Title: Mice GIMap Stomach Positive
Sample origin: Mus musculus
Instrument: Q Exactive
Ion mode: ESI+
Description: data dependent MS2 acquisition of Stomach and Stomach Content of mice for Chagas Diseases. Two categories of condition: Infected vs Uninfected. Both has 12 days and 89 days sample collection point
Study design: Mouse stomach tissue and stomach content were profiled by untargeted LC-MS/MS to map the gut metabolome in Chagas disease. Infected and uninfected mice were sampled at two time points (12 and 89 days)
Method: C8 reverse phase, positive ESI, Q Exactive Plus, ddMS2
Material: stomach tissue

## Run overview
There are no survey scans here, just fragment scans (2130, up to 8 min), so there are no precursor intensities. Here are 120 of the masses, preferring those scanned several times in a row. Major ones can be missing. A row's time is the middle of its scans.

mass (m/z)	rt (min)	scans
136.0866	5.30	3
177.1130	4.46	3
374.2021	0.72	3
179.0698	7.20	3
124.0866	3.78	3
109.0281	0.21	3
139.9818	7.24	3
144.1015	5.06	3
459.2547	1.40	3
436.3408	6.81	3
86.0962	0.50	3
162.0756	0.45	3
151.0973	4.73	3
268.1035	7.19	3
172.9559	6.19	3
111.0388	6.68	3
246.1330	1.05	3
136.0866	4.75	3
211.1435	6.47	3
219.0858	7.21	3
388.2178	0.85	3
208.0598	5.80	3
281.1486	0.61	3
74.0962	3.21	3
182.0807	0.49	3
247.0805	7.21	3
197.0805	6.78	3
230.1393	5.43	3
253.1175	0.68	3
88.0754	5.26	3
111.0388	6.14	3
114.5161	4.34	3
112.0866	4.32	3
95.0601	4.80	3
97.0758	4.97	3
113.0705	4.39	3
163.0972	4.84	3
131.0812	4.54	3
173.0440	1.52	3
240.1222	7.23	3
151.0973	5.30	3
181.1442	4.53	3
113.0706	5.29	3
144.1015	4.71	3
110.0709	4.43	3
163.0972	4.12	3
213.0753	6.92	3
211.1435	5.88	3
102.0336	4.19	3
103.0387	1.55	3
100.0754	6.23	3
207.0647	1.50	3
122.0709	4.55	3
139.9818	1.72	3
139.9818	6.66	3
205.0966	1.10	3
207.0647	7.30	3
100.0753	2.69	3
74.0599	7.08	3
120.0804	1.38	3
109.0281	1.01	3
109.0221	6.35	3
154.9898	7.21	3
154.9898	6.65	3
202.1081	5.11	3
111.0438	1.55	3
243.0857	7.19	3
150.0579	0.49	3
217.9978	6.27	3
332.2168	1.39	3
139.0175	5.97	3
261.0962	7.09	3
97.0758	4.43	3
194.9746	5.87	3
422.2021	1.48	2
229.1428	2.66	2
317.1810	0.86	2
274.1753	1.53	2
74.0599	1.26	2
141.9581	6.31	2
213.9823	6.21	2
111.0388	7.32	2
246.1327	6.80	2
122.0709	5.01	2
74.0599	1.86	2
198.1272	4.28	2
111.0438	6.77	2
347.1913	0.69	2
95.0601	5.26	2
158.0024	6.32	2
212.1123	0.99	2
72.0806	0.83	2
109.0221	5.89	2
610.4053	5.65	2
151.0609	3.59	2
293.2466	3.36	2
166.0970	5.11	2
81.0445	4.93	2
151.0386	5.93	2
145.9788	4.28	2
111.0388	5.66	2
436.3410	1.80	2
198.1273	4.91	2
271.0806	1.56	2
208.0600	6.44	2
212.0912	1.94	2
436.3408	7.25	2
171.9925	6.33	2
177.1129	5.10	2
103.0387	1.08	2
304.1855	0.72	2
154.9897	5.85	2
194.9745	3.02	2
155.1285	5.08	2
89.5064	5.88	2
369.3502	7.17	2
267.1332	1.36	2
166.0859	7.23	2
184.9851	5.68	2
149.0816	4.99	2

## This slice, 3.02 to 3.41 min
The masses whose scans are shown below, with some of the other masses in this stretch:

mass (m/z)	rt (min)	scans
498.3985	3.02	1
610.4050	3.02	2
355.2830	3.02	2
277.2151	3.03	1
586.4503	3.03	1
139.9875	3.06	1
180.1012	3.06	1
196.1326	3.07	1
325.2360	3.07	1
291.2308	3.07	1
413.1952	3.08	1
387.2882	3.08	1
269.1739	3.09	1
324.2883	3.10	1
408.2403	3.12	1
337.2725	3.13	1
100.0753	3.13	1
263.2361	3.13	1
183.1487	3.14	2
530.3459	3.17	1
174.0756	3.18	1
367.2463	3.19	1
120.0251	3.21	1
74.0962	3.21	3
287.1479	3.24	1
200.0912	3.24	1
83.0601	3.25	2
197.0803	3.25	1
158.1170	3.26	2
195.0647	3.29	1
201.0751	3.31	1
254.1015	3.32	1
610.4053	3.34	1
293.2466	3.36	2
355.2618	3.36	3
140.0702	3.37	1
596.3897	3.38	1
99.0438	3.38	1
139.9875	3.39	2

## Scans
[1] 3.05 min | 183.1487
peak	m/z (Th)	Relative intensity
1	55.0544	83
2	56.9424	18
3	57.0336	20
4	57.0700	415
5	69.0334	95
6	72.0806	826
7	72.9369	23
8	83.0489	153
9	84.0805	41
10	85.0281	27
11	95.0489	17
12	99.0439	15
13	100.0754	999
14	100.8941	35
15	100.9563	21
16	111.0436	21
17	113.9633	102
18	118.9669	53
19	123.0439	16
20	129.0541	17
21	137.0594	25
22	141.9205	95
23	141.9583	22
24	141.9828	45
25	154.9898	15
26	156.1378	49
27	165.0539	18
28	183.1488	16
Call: The ion is C10H19N2O+. Estimated probability 1.00.

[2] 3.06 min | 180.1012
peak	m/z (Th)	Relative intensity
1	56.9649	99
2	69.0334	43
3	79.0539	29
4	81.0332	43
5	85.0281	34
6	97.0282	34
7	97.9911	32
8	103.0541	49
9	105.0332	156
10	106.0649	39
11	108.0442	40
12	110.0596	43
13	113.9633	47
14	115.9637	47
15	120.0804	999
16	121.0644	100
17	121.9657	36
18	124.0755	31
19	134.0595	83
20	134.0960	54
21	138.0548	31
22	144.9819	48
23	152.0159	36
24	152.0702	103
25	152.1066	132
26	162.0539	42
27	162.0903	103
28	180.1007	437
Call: C10H14NO2+; most likely C10H13NO2 as [M+H]+. No structure assigned. Estimated probability 0.93.
Structure candidates for C10H13NO2 [M+H]+, most likely first:
- Methyl l-phenylalaninate, COC(=O)C(N)Cc1ccccc1 (0.13)
- not listed (0.87)

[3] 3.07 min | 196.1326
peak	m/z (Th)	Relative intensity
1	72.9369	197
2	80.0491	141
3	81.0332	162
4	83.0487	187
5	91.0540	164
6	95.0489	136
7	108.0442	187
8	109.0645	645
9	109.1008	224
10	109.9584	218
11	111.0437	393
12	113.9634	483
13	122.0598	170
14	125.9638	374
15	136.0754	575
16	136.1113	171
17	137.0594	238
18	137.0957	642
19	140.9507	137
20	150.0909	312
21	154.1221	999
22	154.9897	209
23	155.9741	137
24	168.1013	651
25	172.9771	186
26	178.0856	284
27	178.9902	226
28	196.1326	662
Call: The ion is C11H18NO2+. Estimated probability 0.98.

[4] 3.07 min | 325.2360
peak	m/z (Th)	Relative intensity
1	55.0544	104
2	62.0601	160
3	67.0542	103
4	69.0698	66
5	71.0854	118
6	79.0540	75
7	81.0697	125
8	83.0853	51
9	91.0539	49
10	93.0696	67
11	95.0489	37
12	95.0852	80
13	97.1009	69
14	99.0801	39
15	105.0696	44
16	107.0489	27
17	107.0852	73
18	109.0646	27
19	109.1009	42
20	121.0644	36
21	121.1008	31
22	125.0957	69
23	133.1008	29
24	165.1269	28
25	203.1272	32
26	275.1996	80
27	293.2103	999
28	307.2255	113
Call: The ion is C19H33O4+. Estimated probability 1.00.

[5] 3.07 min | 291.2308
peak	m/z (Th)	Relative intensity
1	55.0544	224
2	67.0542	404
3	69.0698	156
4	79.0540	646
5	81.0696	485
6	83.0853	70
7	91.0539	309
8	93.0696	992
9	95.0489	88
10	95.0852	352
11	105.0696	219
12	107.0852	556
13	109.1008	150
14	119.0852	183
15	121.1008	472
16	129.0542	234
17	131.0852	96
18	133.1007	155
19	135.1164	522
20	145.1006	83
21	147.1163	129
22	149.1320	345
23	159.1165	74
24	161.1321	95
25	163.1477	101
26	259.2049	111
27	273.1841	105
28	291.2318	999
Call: The ion is C19H31O2+. Estimated probability 1.00. Class: Fatty Acyls.

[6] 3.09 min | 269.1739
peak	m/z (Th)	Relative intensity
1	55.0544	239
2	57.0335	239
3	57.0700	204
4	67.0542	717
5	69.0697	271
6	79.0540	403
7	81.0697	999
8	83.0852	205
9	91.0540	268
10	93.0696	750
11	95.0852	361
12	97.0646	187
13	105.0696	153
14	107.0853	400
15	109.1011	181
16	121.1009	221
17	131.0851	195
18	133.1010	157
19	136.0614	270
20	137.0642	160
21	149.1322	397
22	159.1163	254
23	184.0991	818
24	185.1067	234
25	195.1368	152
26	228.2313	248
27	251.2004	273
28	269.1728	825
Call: The ion is C15H25O4+. Estimated probability 0.95.

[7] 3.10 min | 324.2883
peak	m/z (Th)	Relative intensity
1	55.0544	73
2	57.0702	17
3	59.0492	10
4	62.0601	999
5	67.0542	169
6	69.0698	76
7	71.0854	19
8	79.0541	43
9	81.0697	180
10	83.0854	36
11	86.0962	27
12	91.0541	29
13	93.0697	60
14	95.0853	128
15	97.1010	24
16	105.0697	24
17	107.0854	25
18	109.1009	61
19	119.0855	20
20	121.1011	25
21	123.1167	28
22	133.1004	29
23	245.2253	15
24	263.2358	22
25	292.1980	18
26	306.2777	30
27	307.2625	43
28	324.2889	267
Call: Lipid NAE 18:2 (C20H37NO2, [M+H]+); chains and positions are not fixed. Estimated probability 0.99.

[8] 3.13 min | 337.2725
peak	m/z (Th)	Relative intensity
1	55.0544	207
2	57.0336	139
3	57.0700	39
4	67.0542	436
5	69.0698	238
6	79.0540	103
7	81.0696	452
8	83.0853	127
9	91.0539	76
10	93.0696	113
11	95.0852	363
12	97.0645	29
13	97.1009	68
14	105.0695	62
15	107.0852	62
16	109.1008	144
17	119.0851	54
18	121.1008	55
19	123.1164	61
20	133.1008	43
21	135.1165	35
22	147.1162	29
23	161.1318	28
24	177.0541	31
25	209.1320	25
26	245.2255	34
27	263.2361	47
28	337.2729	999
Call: The ion is C21H37O3+. Estimated probability 1.00.

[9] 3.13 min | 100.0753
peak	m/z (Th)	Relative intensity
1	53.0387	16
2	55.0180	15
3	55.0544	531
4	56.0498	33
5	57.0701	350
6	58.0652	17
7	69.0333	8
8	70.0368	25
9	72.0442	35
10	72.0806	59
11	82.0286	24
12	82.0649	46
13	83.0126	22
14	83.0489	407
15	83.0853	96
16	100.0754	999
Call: The ion is C5H10NO+. Estimated probability 1.00.

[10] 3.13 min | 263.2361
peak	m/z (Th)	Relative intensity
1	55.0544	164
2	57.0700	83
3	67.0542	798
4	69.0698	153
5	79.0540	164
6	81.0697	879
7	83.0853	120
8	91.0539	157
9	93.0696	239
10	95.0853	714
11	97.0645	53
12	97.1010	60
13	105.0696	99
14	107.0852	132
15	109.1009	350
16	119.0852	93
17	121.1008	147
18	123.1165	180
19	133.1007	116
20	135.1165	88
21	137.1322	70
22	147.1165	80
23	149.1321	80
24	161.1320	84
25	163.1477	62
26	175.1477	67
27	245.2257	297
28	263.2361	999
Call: The ion is C18H31O+. Estimated probability 1.00. Class: Fatty Acyls.

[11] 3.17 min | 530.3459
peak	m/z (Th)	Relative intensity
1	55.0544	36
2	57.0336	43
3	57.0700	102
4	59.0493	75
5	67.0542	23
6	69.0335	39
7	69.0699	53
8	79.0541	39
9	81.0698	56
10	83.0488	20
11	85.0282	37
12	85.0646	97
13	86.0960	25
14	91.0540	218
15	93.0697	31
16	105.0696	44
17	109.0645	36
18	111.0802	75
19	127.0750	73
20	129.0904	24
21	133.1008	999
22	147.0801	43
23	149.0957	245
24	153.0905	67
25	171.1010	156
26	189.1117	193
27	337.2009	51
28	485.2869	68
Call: The ion is C31H48NO6+. Estimated probability 0.97. Class: Benzene and substituted derivatives.

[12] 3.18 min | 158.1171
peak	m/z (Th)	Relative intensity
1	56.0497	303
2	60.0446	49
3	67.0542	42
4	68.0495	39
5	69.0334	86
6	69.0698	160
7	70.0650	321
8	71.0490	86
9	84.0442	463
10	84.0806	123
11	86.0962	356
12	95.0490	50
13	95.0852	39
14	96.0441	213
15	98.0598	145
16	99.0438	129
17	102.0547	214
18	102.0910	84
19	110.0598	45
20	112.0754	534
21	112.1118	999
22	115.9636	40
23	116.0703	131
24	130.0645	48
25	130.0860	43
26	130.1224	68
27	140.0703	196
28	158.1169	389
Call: The ion is C8H16NO2+. Estimated probability 1.00.

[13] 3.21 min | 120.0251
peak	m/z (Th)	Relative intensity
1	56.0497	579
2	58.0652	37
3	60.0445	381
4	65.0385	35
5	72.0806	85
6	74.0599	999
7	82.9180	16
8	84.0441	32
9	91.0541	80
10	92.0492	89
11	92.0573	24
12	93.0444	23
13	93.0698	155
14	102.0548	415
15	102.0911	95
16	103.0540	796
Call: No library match. No confident formula.

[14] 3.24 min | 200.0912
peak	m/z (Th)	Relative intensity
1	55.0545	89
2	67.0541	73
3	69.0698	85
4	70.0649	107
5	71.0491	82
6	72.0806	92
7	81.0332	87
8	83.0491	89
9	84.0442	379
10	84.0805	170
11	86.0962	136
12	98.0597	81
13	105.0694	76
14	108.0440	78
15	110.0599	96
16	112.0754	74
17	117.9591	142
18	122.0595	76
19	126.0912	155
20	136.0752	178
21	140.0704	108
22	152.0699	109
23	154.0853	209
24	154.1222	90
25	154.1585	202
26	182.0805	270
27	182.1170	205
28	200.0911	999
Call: The ion is C9H14NO4+. Estimated probability 0.99.

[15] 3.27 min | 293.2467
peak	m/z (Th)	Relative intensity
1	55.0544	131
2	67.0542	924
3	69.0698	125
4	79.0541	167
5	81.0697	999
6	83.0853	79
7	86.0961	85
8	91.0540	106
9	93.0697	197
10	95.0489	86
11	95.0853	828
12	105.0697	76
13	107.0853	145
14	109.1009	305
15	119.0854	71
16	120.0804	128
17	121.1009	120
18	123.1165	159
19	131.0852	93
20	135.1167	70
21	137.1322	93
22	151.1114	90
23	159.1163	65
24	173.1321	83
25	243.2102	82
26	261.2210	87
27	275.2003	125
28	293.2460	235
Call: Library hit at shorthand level: FA 18:3 methyl ester | C19H32O2 | [M+H]+. Class: fatty acid ester.

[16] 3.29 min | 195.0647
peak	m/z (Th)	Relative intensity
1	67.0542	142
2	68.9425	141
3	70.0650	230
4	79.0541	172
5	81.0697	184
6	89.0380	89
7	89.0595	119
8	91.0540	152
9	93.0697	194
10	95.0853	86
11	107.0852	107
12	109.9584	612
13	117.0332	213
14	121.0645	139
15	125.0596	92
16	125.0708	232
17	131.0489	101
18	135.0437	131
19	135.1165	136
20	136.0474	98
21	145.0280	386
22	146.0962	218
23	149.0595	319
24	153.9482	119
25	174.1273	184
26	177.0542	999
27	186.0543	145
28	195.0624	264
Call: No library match. No confident formula. Mass differences fit H2O to 177.0542, CH2O2 to 149.0595, C2H4O2 to 135.0437, C2H2O3 to 121.0645. Small ions: 125.0708 C6H9N2O+, 93.0697 C7H9+, 91.0540 C7H7+, 81.0697 C6H9+, 79.0541 C6H7+. Commonly read as 91.0540 (benzyl or tropylium), though other structures fit.

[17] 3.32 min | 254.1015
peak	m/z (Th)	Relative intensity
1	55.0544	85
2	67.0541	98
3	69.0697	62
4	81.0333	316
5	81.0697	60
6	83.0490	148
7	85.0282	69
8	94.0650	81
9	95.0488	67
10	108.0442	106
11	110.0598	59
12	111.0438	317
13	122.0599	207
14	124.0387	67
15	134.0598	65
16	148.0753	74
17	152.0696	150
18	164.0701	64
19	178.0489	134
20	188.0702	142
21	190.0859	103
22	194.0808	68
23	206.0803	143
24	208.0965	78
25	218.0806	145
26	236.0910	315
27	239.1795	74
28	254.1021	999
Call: The ion is C12H16NO5+. Estimated probability 0.99.

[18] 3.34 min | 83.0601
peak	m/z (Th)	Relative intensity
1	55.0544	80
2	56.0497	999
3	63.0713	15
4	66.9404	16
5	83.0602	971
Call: C4H7N2+; most likely C4H6N2 as [M+H]+. No structure assigned. Estimated probability 0.92.
Structure candidates for C4H6N2 [M+H]+, most likely first:
- Fomepizole, Cc1cn[nH]c1 (0.19)
- 4-methylimidazole, Cc1cnc[nH]1 (0.05)
- N-methylpyrazole, Cn1cccn1 (0.04)
- 5-methyl-1H-pyrazole, Cc1ccn[nH]1 (0.03)
- 1-Methylimidazole, Cn1ccnc1 (0.03)
- not listed (0.66)

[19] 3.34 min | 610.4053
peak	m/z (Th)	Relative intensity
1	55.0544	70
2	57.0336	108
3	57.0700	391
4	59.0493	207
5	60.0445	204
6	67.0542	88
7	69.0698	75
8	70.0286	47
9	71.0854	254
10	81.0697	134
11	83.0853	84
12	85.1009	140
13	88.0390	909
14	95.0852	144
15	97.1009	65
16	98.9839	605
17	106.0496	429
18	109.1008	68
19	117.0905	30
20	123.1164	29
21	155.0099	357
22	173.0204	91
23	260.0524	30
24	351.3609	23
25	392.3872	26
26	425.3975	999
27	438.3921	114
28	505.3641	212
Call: Lipid LPS 24:0 (C30H60NO9P, [M+H]+); chains and positions are not fixed. Estimated probability 0.95.

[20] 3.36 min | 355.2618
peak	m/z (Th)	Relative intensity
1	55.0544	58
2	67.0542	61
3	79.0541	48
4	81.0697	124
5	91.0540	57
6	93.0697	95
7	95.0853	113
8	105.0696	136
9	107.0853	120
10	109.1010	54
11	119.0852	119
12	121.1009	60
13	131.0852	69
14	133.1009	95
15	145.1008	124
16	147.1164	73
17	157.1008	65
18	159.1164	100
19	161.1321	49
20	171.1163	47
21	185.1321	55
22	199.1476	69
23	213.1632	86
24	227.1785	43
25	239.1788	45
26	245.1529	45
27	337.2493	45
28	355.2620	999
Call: The ion is C24H35O2+. Estimated probability 1.00. Class: Steroids and steroid derivatives.

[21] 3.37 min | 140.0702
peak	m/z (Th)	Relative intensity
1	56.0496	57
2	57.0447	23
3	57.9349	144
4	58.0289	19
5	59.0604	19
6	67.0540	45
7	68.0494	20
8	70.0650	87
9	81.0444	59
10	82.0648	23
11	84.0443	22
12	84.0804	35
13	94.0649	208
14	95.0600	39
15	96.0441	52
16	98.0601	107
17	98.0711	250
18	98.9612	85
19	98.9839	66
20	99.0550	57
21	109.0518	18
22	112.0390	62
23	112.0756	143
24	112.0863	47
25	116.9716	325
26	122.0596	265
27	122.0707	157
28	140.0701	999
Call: The ion is C7H10NO2+.

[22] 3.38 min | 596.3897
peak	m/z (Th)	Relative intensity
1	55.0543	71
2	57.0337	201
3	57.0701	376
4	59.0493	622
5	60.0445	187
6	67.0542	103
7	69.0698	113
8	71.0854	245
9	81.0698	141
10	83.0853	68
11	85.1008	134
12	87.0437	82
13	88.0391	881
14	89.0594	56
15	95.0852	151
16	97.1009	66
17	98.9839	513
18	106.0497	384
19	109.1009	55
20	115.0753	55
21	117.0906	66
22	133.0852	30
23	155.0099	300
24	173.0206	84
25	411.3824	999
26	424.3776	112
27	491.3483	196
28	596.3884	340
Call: Lipid LPS 23:0 (C29H58NO9P, [M+H]+); chains and positions are not fixed. Estimated probability 0.93.

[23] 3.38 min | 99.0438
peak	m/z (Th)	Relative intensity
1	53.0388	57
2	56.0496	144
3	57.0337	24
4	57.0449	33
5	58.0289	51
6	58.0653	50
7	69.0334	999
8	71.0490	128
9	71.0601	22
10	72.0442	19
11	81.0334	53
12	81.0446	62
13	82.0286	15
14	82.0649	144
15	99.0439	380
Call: The ion is C5H7O2+. Another ion of the same compound would help confirm this. Estimated probability 0.98.

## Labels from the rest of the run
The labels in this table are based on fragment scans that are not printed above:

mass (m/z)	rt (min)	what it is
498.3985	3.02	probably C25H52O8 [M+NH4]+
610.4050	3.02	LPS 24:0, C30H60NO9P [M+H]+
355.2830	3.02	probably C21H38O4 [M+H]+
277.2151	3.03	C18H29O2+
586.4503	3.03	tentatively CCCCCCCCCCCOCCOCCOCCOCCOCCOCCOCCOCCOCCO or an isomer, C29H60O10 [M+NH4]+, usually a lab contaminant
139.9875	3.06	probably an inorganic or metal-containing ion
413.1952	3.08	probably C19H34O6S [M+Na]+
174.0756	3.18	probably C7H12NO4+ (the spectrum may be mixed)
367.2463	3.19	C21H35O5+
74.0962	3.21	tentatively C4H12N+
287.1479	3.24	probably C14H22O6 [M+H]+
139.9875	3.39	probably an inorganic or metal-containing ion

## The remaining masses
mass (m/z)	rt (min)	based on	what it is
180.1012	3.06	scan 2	probably C10H13NO2 [M+H]+
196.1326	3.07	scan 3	C11H18NO2+
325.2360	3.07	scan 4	C19H33O4+
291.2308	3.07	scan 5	C19H31O2+
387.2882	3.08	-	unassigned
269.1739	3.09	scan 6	C15H25O4+
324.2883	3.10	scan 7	NAE 18:2, C20H37NO2 [M+H]+
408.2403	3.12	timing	probably [M+NH4]+ of the molecule that gives 413.1952 (C19H34O6S)
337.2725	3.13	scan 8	C21H37O3+
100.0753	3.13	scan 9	C5H10NO+
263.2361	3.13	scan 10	C18H31O+
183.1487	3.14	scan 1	C10H19N2O+
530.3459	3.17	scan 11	C31H48NO6+
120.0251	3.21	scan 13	unassigned
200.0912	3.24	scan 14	C9H14NO4+
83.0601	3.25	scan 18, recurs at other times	probably C4H6N2 [M+H]+ (perhaps background, or a peak's tail)
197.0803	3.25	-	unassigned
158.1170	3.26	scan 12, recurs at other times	C8H16NO2+ (perhaps background, or a peak's tail)
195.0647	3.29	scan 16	unassigned
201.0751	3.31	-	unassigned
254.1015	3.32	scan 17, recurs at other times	C12H16NO5+ (perhaps background, or a peak's tail)
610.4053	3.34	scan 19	LPS 24:0, C30H60NO9P [M+H]+
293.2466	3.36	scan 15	putatively FA 18:3 methyl ester, C19H32O2 [M+H]+
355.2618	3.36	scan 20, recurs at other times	C24H35O2+ (perhaps background, or a peak's tail)
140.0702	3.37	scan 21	probably C7H10NO2+
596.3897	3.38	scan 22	LPS 23:0, C29H58NO9P [M+H]+
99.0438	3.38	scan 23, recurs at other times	probably C5H7O2+ (perhaps background, or a peak's tail)

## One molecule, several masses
- At 3.08 min, 2 masses probably come from one molecule, C19H34O6S: 413.1952 [M+Na]+ and 408.2403 [M+NH4]+.